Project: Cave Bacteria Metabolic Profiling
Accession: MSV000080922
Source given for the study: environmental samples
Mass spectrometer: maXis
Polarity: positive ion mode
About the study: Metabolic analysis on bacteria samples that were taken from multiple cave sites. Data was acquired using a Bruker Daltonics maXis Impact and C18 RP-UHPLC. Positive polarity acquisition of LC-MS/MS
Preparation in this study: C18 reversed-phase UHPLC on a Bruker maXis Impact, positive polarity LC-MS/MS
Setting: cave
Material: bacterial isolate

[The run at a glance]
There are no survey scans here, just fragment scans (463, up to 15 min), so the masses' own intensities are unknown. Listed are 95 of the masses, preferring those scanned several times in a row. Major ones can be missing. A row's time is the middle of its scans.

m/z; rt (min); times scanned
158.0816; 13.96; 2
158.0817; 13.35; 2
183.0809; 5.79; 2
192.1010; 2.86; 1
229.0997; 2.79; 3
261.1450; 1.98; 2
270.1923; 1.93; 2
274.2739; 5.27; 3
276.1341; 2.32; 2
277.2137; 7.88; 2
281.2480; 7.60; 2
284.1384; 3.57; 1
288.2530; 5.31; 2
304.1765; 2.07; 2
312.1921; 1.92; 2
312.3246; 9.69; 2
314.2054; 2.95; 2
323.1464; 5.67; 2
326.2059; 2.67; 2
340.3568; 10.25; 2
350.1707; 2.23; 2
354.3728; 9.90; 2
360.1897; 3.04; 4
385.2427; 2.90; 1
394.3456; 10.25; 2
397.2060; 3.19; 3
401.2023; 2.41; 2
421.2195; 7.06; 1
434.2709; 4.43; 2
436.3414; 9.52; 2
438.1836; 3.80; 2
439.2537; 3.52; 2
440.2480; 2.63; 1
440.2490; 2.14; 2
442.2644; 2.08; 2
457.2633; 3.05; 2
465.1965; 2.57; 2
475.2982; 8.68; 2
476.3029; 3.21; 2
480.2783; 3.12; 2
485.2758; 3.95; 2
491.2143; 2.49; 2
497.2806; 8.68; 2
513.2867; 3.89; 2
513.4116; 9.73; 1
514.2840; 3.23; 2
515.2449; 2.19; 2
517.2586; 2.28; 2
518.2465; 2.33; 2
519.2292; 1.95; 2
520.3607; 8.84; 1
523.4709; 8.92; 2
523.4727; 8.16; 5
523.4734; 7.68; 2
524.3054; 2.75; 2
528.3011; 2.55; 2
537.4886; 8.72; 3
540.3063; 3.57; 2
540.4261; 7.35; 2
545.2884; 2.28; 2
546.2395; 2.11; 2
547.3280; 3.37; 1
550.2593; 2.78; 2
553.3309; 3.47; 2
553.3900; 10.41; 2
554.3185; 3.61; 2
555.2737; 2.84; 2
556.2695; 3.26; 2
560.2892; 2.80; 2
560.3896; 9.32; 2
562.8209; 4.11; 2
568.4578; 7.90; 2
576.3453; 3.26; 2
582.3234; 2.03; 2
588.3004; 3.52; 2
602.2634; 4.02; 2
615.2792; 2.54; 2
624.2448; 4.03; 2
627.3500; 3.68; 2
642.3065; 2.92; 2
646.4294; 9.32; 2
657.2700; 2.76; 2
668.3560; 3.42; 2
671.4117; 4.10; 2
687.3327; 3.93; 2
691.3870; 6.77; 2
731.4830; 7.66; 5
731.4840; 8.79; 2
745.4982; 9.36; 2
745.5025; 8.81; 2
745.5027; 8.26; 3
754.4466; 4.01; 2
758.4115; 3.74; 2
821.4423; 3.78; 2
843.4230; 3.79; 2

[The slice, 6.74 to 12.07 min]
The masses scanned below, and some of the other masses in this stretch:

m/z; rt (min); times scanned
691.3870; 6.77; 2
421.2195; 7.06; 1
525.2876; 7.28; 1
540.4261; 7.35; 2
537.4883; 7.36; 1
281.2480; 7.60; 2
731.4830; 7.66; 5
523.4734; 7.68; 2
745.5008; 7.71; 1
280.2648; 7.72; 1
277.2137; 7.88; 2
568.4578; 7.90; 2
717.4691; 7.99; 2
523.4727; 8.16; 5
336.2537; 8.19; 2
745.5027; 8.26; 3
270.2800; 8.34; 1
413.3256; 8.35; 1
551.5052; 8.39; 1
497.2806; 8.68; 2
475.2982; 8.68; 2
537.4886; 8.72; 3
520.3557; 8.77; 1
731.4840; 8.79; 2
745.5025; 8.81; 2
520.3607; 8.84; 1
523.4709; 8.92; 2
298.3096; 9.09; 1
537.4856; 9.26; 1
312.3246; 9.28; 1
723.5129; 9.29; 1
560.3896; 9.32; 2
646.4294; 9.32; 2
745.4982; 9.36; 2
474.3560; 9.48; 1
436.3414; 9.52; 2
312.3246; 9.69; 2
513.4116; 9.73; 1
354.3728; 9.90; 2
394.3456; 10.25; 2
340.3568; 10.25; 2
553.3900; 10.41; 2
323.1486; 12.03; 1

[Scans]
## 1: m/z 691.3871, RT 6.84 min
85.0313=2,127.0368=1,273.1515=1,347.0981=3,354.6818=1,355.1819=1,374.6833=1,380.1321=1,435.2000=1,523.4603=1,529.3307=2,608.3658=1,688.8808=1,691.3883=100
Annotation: The ion is C32H60NaO14+. Another ion of the same compound would help confirm this.

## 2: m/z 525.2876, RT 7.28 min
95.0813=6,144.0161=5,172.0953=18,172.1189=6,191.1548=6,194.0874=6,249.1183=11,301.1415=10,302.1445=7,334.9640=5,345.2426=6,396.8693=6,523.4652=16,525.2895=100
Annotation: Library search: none. No confident formula.

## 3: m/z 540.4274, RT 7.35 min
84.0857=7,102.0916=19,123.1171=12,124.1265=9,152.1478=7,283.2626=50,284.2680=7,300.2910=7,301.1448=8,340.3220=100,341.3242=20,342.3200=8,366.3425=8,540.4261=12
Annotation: Ion C31H58NO6+, likely [M+H]+ of C31H57NO6; structure open. Class: Fatty Acyls.
Assigned peaks: 540.4261: precursor; 340.3220: C21H42NO2+; 300.2910: C18H38NO2+; 283.2626: C18H35O2+; 123.1171: C9H15+; 102.0916: C5H12NO+
Candidates for C31H57NO6 [M+H]+, with the chance of each: CCCCCCCCCCCCCCCC(=O)OCCN1C(C)(C)CC(OC(=O)CCC(=O)O)CC1(C)C (in silico): 0.23; something else: 0.77

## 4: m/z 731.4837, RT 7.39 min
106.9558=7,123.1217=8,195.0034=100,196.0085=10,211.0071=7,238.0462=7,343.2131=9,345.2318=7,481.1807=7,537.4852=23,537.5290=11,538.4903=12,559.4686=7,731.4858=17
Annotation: Ion formula probably C37H73NaO10P+.
Assigned peaks: 537.5290: C35H69O3+

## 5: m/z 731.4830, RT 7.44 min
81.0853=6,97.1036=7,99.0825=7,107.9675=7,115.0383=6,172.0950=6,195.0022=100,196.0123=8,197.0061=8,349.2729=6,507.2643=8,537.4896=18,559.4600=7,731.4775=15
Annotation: Ion C37H73NaO10P+, likely [M+Na]+ of C37H73O10P; structure open. Class: Glycerophospholipids.
Assigned peaks: 731.4775: precursor; 507.2643: C22H45NaO9P+; 195.0022: C3H9NaO6P+

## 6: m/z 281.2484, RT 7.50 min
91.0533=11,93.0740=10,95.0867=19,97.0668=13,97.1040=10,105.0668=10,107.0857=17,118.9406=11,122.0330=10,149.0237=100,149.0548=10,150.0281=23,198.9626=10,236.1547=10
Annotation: Ion formula probably C18H33O2+. A better scan would help confirm this. Some main peaks are unassigned, so the spectrum may be mixed.

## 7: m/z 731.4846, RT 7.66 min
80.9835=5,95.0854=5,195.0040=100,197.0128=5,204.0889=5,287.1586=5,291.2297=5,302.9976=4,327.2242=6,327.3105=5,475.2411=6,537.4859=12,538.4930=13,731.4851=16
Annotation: Ion formula probably C37H73NaO10P+.
Assigned peaks: 731.4851: precursor; 475.2411: C21H41NaO8P+; 95.0854: C7H11+

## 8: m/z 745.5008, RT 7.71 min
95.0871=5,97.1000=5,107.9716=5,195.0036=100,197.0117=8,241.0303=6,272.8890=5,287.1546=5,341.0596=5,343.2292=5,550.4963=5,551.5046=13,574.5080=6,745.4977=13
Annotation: Ion C38H75NaO10P+, likely [M+Na]+ of C38H75O10P; structure open. Class: Glycerophospholipids.
Assigned peaks: 745.4977: precursor; 343.2292: C22H31O3+; 97.1000: C7H13+; 95.0871: C7H11+

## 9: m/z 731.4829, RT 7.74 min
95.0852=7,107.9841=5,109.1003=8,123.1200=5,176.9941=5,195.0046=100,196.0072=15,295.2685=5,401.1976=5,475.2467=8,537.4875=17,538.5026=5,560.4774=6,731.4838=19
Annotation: Ion formula probably C37H73NaO10P+.
Assigned peaks: 731.4838: precursor; 95.0852: C7H11+

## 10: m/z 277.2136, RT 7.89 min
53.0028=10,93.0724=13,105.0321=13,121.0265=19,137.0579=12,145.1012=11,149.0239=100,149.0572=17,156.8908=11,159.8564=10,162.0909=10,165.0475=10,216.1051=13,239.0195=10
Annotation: Ion formula probably C18H29O2+. A better scan would help confirm this. Some main peaks are unassigned, so the spectrum may be mixed.

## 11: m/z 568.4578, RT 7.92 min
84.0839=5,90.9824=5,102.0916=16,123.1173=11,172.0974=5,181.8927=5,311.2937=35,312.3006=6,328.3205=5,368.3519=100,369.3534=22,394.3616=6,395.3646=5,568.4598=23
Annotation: Ion C33H62NO6+, likely [M+H]+ of C33H61NO6; structure open.
Assigned peaks: 568.4598: precursor; 368.3519: C23H46NO2+; 328.3205: C20H42NO2+; 311.2937: C20H39O2+; 172.0974: C8H14NO3+; 123.1173: C9H15+; 102.0916: C5H12NO+
Candidates for C33H61NO6 [M+H]+, with the chance of each: CCCCCCCCCCCCCCCCCC(=O)OCCN1C(C)(C)CC(OC(=O)CCC(=O)O)CC1(C)C (in silico): 0.21; something else: 0.79

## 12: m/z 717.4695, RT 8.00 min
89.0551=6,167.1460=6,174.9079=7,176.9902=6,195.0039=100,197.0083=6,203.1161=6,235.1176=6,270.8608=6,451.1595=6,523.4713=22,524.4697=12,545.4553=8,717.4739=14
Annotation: Ion formula probably C36H71NaO10P+.
Assigned peaks: 717.4739: precursor; 235.1176: C10H19O6+

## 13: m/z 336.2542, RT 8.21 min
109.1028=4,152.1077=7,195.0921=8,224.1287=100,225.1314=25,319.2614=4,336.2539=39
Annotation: Ion C20H34NO3+, likely [M+H]+ of C20H33NO3; structure open.
Assigned peaks: 336.2539: precursor; 224.1287: C12H18NO3+; 152.1077: C9H14NO+; 109.1028: C8H13+

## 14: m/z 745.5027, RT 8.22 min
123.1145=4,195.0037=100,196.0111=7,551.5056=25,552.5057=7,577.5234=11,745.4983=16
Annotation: Ion C38H75NaO10P+, likely [M+Na]+ of C38H75O10P; structure open. Class: Glycerophospholipids.

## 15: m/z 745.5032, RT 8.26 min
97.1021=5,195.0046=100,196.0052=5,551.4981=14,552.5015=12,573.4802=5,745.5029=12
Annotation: Ion C38H75NaO10P+, likely [M+Na]+ of C38H75O10P; structure open. Class: Glycerophospholipids.
Assigned peaks: 745.5029: precursor; 97.1021: C7H13+

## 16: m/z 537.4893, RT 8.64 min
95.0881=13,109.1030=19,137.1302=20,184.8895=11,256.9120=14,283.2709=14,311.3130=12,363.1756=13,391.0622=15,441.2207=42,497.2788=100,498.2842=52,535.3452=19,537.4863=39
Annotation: Ion formula probably C34H65O4+. A better scan would help confirm this. Some main peaks are unassigned, so the spectrum may be mixed.

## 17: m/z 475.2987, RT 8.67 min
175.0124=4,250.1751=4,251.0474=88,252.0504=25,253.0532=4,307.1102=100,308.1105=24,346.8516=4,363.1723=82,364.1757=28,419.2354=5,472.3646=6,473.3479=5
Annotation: Ion C28H44O4P+, likely [M+H]+ of C28H43O4P; structure open. Class: Organic phosphoric acids and derivatives.
Assigned peaks: 419.2354: C24H36O4P+ (loss of C4H8); 363.1723: C20H28O4P+; 307.1102: C16H20O4P+

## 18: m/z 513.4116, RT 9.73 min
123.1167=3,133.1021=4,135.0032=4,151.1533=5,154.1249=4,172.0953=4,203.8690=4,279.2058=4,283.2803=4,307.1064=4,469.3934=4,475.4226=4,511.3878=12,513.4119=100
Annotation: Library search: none. No confident formula.

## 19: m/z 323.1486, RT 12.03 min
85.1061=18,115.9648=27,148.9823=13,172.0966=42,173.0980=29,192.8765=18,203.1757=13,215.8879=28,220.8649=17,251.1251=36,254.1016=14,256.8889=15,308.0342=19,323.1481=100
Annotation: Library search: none. No confident formula.

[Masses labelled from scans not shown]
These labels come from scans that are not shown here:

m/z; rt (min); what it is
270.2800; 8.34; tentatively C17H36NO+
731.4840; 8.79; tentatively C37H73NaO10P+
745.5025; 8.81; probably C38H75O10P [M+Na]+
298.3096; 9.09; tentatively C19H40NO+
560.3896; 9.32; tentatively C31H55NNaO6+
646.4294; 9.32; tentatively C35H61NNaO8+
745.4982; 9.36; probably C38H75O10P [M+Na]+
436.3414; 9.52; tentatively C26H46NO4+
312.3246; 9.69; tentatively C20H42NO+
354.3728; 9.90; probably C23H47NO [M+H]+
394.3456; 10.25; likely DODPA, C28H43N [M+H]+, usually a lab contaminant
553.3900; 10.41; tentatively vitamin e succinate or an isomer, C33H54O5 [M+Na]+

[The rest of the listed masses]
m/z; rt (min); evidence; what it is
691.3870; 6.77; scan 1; probably C32H60NaO14+
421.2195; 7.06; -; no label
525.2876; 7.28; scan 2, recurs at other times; no label (perhaps background, or a peak's tail)
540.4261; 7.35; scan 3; probably C31H57NO6 [M+H]+
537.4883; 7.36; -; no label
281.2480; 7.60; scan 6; tentatively C18H33O2+ (the spectrum may be mixed)
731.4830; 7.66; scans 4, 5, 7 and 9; probably C37H73O10P [M+Na]+
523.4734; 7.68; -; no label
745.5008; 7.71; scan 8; probably C38H75O10P [M+Na]+
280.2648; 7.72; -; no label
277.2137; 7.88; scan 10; tentatively C18H29O2+ (the spectrum may be mixed)
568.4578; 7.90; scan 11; probably C33H61NO6 [M+H]+
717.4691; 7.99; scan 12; tentatively C36H71NaO10P+
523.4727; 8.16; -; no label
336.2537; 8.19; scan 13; probably C20H33NO3 [M+H]+
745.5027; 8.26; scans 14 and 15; probably C38H75O10P [M+Na]+
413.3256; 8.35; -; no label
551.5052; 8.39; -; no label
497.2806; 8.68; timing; probably [M+Na]+ of the molecule that gives 475.2982 (C28H43O4P)
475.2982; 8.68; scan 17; probably C28H43O4P [M+H]+
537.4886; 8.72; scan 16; tentatively C34H65O4+ (the spectrum may be mixed)
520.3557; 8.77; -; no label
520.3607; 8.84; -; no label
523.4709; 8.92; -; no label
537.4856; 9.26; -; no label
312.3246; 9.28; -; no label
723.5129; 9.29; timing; probably [M+H]+ of the molecule that gives 745.4982 (C38H75O10P)
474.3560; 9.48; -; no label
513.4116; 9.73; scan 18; no label
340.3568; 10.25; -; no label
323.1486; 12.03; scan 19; no label

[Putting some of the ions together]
- At 8.68 min, 2 masses probably come from one molecule, C28H43O4P: 475.2982 [M+H]+ and 497.2806 [M+Na]+.
- At 9.36 min, 2 masses probably come from one molecule, C38H75O10P: 745.4982 [M+Na]+ and 723.5129 [M+H]+.